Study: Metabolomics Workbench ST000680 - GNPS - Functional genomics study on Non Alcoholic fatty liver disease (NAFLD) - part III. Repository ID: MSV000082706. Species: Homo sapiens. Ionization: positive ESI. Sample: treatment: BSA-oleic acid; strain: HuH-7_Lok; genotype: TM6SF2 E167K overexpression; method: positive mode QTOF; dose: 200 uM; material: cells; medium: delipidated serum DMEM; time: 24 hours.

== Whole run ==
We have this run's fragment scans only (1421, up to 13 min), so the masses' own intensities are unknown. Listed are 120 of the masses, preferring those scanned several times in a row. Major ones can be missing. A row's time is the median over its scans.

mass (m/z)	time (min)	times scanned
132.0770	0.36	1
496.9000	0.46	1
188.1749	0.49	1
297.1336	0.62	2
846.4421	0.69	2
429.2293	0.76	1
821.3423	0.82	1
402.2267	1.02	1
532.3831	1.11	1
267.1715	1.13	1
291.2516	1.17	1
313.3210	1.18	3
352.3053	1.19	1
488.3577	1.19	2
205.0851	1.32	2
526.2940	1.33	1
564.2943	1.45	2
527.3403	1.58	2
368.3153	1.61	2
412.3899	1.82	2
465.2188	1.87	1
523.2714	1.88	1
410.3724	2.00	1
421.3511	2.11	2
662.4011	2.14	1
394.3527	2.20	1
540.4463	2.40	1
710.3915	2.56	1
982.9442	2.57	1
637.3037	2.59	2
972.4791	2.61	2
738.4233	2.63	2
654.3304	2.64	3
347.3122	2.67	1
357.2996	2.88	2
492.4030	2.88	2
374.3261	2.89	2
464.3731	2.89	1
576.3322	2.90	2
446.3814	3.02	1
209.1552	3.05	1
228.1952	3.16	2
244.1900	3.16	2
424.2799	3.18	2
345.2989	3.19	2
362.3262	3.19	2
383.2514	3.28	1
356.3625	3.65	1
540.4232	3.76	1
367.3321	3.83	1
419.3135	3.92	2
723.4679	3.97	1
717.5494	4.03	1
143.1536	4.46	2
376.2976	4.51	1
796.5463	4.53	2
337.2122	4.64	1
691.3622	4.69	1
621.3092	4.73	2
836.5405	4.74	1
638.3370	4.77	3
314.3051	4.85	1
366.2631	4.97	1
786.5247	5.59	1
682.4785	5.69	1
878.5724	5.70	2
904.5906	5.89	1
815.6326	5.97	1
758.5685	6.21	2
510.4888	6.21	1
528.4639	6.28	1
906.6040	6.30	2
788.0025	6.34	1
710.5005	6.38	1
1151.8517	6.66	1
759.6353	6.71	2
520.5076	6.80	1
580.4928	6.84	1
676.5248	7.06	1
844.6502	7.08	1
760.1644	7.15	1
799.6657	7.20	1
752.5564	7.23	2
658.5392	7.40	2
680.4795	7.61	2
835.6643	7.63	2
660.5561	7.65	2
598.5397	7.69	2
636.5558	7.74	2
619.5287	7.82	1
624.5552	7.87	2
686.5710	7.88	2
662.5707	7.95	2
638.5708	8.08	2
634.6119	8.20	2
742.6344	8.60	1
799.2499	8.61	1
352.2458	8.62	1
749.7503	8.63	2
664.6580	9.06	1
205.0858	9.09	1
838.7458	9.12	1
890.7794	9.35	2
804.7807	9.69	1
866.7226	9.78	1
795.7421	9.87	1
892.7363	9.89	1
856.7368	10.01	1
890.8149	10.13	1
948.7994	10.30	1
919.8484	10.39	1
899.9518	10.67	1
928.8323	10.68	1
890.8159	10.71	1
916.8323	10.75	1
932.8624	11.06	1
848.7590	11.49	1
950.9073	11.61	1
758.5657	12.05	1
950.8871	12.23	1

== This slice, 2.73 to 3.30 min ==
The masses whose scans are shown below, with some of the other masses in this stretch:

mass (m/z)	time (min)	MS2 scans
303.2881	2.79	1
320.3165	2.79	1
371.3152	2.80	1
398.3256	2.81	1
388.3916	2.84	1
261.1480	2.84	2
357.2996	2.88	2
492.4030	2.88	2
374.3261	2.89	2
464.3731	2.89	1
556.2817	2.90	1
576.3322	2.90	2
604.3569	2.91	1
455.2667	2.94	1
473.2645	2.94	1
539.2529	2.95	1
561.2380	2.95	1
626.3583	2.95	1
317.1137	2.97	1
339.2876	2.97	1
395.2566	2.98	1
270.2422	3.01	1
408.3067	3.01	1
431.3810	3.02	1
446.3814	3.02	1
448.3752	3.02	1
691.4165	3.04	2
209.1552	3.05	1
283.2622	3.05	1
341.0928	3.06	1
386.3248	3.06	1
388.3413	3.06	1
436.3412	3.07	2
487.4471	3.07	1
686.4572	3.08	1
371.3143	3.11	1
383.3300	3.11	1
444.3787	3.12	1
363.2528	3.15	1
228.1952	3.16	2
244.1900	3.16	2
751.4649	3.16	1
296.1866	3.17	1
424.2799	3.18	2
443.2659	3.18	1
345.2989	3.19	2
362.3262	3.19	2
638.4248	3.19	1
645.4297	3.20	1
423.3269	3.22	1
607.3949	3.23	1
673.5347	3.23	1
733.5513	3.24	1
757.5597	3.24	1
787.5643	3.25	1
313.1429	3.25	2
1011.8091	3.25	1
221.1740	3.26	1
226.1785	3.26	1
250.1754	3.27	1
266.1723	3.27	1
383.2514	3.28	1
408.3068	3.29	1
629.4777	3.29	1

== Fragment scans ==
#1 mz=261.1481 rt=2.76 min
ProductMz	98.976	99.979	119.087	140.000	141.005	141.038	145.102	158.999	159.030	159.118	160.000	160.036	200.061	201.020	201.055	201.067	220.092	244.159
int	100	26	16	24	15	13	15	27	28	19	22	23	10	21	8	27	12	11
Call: Tentative composition C16H21O3+.

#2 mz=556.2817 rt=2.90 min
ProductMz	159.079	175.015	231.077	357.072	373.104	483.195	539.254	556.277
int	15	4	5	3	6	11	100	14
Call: Losses from the precursor: NH3 to 539.254. Candidate ion formulas, none certain: C30H39FN3O6+, score 0.35.

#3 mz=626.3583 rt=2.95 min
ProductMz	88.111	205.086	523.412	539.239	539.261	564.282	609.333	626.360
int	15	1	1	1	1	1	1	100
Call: Small ions: 88.111 C5H14N+. Candidate ion formulas, none certain: C38H48N3O5+, score 0.30.

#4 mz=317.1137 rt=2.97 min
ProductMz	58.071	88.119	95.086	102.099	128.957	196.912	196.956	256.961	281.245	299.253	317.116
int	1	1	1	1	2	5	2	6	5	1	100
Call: Tentative composition C16H22KO4+. Another ion of the same compound would help confirm this.

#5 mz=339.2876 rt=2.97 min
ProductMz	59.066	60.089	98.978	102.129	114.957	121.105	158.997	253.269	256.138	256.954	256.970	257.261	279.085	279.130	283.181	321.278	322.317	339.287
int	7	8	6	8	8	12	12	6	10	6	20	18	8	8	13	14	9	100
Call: Tentative composition C21H39O3+. This scan alone may not settle the call.

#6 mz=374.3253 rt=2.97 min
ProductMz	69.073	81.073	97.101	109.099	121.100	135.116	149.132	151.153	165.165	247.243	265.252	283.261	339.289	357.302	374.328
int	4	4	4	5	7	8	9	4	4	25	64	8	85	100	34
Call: Lipid MG 18:1 (C21H40O4, [M+NH4]+); chains and positions are not fixed.
Peaks:
135.116 = C10H15+
149.132 = C11H17+
247.243 = C18H31+
265.252 = C18H33O+
283.261 = C18H35O2+
339.289 = C21H39O3+
357.302 = C21H41O4+
374.328 = C21H44NO4+ (precursor)

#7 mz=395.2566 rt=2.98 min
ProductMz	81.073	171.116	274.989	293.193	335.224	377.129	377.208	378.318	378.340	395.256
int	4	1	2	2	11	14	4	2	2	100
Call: Tentative composition C21H40KO4+. Another ion of the same compound would help confirm this.

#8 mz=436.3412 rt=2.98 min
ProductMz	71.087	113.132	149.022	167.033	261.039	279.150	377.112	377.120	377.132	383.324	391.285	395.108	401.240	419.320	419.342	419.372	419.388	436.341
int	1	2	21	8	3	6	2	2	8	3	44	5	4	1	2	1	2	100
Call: Tentative composition C26H46NO4+. This scan alone may not settle the call.
Peaks:
113.132 = C8H17+
167.033 = C8H7O4+
391.285 = C24H39O4+
436.341 = C26H46NO4+ (precursor)
Candidates for C26H42O4 [M+NH4]+, with the chance of each:
Diisononyl phthalate, CC(C)CCCCCCOC(=O)c1ccccc1C(=O)OCCCCCCC(C)C (0.07)
2-octadecoxycarbonylbenzoic acid, CCCCCCCCCCCCCCCCCCOC(=O)c1ccccc1C(=O)O (0.03)
not listed (0.90)

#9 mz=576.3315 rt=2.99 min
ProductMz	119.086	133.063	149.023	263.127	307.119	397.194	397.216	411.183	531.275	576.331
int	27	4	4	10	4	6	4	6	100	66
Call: Losses from the precursor: C2H7N to 531.275. Small ions: 119.086 C9H11+.

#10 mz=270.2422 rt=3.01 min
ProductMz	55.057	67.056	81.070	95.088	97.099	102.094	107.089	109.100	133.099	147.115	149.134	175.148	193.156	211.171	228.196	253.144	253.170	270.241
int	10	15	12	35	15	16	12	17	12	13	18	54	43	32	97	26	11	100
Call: Composition C16H32NO2+; not identified further. This scan alone may not settle the call.

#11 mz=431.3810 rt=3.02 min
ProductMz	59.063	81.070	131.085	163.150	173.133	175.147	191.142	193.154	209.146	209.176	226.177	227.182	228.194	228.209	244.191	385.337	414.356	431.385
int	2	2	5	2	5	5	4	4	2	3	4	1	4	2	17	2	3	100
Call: Losses from the precursor: NH3 to 414.356. Small ions: 173.133 C13H17+, 131.085 C10H11+, 81.070 C6H9+. Candidate ion formulas, none certain: C24H51N2O4+, score 0.36.

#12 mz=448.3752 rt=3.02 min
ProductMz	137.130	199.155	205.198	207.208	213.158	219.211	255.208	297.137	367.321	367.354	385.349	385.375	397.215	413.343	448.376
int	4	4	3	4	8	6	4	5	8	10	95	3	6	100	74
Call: Composition C28H50NO3+; not identified further. This scan alone may not settle the call.

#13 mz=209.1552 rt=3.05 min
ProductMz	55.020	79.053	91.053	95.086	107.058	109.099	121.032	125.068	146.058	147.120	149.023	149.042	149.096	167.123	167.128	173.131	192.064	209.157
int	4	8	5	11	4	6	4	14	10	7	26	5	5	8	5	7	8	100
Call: Small ions: 95.086 C7H11+.

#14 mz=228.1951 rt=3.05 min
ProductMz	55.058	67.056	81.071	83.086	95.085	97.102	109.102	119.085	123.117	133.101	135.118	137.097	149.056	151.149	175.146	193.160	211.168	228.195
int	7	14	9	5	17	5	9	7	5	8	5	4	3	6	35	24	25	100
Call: Composition C13H26NO2+; not identified further. Class: Fatty Acyls.
Peaks:
81.071 = C6H9+
83.086 = C6H11+
95.085 = C7H11+
97.102 = C7H13+
109.102 = C8H13+
119.085 = C9H11+
123.117 = C9H15+
133.101 = C10H13+
135.118 = C10H15+
151.149 = C11H19+
211.168 = C13H23O2+
228.195 = C13H26NO2+ (precursor)

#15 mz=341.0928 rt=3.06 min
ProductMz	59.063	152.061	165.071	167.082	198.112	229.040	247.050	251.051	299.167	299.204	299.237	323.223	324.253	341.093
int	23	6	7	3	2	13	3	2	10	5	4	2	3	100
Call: Likely formula C19H17O4P ([M+H]+, ion C19H18O4P+).

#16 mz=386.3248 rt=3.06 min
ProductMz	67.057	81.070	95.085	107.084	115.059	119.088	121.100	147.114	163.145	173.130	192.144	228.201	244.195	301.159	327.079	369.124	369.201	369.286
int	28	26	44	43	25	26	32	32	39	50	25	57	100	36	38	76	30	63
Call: Tentative composition C22H44NO4+.

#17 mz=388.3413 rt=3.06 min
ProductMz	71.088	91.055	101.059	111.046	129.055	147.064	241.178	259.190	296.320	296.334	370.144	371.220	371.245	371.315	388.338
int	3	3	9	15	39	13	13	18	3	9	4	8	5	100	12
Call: [M+NH4]+ of C22H42O4, probably Di(2-ethylhexyl) adipate, CCCCC(CC)COC(=O)CCCCC(=O)OCC(CC)CCCC. Class: Fatty Acyls.
Peaks:
101.059 = C5H9O2+
129.055 = C6H9O3+
147.064 = C6H11O4+
259.190 = C14H27O4+ (piece *OC(=O)CCCCC(=O)OCC(CC)CCCC)
371.315 = C22H43O4+
388.338 = C22H46NO4+ (precursor)
Candidates for C22H42O4 [M+NH4]+, with the chance of each:
Di(2-ethylhexyl) adipate, CCCCC(CC)COC(=O)CCCCC(=O)OCC(CC)CCCC (0.84)
Dioctyl adipate, CCCCCCCCOC(=O)CCCCC(=O)OCCCCCCCC (0.07)
not listed (0.09)

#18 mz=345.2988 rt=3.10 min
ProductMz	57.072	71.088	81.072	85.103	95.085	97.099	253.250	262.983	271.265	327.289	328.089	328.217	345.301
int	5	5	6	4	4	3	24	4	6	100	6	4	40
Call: A weak lead: MG 17:0, C20H40O4, [M+H]+. This scan alone may not settle the call.
Peaks:
95.085 = C7H11+
327.289 = C20H39O3+
345.301 = C20H41O4+ (precursor)

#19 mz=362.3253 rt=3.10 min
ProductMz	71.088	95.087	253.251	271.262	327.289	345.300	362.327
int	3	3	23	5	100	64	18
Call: Comes out with scan 18, and the two masses fit one molecule, C20H40O4, as [M+H]+ there and [M+NH4]+ here. Likely the lipid MG 17:0 (C20H40O4, [M+NH4]+).
Peaks:
253.251 = C17H33O+
271.262 = C17H35O2+
327.289 = C20H39O3+
345.300 = C20H41O4+
362.327 = C20H44NO4+ (precursor)

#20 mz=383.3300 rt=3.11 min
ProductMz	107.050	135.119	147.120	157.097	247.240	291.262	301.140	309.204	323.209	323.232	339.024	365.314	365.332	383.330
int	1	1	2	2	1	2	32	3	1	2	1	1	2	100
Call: Tentative composition C27H43O+. This spectrum alone may not be enough to confirm it.

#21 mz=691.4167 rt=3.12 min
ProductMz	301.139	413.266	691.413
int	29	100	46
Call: Tentative composition C40H60NaO8+.
Peaks:
301.139 = C16H22NaO4+
691.413 = C40H60NaO8+ (precursor)

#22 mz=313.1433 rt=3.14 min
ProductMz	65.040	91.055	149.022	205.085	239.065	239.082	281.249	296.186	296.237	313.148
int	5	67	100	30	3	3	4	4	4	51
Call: Candidate ion formulas, none certain: C19H21O4+, score 0.91. If right, neutral C19H20O4, [M+H]+. If C19H21O4+: peaks explained: 205.085 C12H13O3+, 149.022 C8H5O3+, 91.055 C7H7+, 65.040 C5H5+.

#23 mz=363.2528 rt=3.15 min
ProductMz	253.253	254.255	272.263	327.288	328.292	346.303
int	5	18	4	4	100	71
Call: Tentative composition C22H35O4+. Some main peaks are unassigned, so the spectrum may be mixed.

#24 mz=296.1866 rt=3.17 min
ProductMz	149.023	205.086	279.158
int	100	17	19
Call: [M+NH4]+ of C16H22O4; probably Dibutyl phthalate, CCCCOC(=O)c1ccccc1C(=O)OCCCC or a near isomer. Class: Benzene and substituted derivatives.
Peaks:
149.023 = C8H5O3+
279.158 = C16H23O4+
Candidates for C16H22O4 [M+NH4]+, with the chance of each:
Dibutyl phthalate, CCCCOC(=O)c1ccccc1C(=O)OCCCC (0.45)
Diisobutyl phthalate, CC(C)COC(=O)c1ccccc1C(=O)OCC(C)C (0.03)
not listed (0.52)

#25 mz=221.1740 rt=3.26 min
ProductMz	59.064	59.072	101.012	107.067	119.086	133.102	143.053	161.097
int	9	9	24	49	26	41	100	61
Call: Unknown.

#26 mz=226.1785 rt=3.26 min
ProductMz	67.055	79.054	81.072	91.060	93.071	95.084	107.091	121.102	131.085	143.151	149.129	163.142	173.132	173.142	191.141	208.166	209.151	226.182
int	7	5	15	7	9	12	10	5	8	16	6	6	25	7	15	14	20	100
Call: Composition C13H24NO2+; not identified further. This scan alone may not settle the call.

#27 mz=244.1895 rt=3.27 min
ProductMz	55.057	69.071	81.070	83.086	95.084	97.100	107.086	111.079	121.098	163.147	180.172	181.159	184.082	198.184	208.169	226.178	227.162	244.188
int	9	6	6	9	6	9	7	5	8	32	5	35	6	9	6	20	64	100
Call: Losses from the precursor: H2O to 226.178, CH2O2 to 198.184. Small ions: 81.070 C6H9+.

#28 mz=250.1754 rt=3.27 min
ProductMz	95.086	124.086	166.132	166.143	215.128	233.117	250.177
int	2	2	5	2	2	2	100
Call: [M+Na]+ of C13H25NO2; a weak lead is 13-aminotridec-8-enoic acid, NCCCCC=CCCCCCCC(=O)O or something close to it. Another ion of the same compound would help confirm this.
Peaks:
95.086 = C7H11+
250.177 = C13H25NNaO2+ (precursor)

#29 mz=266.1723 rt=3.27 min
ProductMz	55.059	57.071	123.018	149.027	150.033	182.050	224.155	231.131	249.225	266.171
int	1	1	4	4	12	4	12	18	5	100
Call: Composition C13H25NNaO3+; not identified further. Another ion of the same compound would help confirm this.

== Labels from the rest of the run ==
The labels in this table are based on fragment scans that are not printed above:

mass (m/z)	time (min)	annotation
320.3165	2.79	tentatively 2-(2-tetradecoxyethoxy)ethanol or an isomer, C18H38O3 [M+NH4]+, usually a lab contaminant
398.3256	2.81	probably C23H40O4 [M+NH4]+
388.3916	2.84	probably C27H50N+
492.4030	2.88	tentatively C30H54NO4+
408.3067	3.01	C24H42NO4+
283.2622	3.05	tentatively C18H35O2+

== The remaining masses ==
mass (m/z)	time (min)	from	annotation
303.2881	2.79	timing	probably [M+H]+ of the molecule that gives 320.3165 (tentatively 2-(2-tetradecoxyethoxy)ethanol or an isomer), usually a lab contaminant
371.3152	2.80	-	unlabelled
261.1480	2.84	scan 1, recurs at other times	tentatively C16H21O3+ (perhaps background, or a peak's tail)
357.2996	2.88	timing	probably [M+H]+ of the molecule that gives 374.3261 (MG 18:1)
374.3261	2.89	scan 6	MG 18:1, C21H40O4 [M+NH4]+
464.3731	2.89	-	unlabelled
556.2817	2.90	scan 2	unlabelled
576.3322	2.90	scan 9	unlabelled
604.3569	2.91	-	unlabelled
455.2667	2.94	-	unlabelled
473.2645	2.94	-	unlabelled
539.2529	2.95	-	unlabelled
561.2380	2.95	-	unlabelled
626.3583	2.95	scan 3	unlabelled
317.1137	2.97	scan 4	tentatively C16H22KO4+
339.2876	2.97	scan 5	tentatively C21H39O3+
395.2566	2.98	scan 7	tentatively C21H40KO4+
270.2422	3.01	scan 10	probably C16H32NO2+
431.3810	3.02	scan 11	unlabelled
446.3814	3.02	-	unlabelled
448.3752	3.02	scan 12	probably C28H50NO3+
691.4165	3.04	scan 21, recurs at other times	tentatively C40H60NaO8+ (perhaps background, or a peak's tail)
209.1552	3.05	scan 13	unlabelled
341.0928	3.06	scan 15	probably C19H17O4P [M+H]+
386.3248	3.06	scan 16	tentatively C22H44NO4+
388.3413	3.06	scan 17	likely Di(2-ethylhexyl) adipate, C22H42O4 [M+NH4]+, usually a lab contaminant
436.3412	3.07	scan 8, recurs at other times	tentatively C26H46NO4+ (perhaps background, or a peak's tail)
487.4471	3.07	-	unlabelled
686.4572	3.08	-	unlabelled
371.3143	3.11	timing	probably [M+H]+ of the molecule that gives 388.3413 (likely Di(2-ethylhexyl) adipate), usually a lab contaminant
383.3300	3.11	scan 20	tentatively C27H43O+
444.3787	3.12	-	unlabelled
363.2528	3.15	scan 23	tentatively C22H35O4+ (the spectrum may be mixed)
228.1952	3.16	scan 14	C13H26NO2+
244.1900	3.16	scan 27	unlabelled
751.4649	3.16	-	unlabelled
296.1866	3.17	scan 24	likely Dibutyl phthalate or an isomer, C16H22O4 [M+NH4]+, usually a lab contaminant
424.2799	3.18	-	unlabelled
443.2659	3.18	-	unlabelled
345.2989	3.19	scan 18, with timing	probably [M+H]+ of the molecule that gives 362.3262 (likely MG 17:0)
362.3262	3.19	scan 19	likely MG 17:0, C20H40O4 [M+NH4]+
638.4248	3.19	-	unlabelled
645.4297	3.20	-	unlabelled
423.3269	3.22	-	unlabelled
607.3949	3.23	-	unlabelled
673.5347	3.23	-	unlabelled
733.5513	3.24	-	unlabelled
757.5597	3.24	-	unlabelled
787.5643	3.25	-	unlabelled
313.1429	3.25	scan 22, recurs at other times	unlabelled (perhaps background, or a peak's tail)
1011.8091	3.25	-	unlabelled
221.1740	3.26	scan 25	unlabelled
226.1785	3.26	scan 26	probably C13H24NO2+
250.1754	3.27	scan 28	tentatively 13-aminotridec-8-enoic acid or an isomer, C13H25NO2 [M+Na]+
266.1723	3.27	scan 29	probably C13H25NNaO3+
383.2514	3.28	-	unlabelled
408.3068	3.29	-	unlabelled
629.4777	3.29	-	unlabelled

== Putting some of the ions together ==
- At 2.79 min, 2 masses probably come from one molecule, tentatively 2-(2-tetradecoxyethoxy)ethanol or an isomer (C18H38O3), usually a lab contaminant: 320.3165 [M+NH4]+ and 303.2881 [M+H]+.
- At 2.89 min, 2 masses probably come from one molecule, MG 18:1 (C21H40O4): 374.3261 [M+NH4]+ and 357.2996 [M+H]+.
- At 3.06 min, 2 masses probably come from one molecule, likely Di(2-ethylhexyl) adipate (C22H42O4), usually a lab contaminant: 388.3413 [M+NH4]+ and 371.3143 [M+H]+.
- At 3.19 min, 2 masses probably come from one molecule, likely MG 17:0 (C20H40O4): 362.3262 [M+NH4]+ and 345.2989 [M+H]+.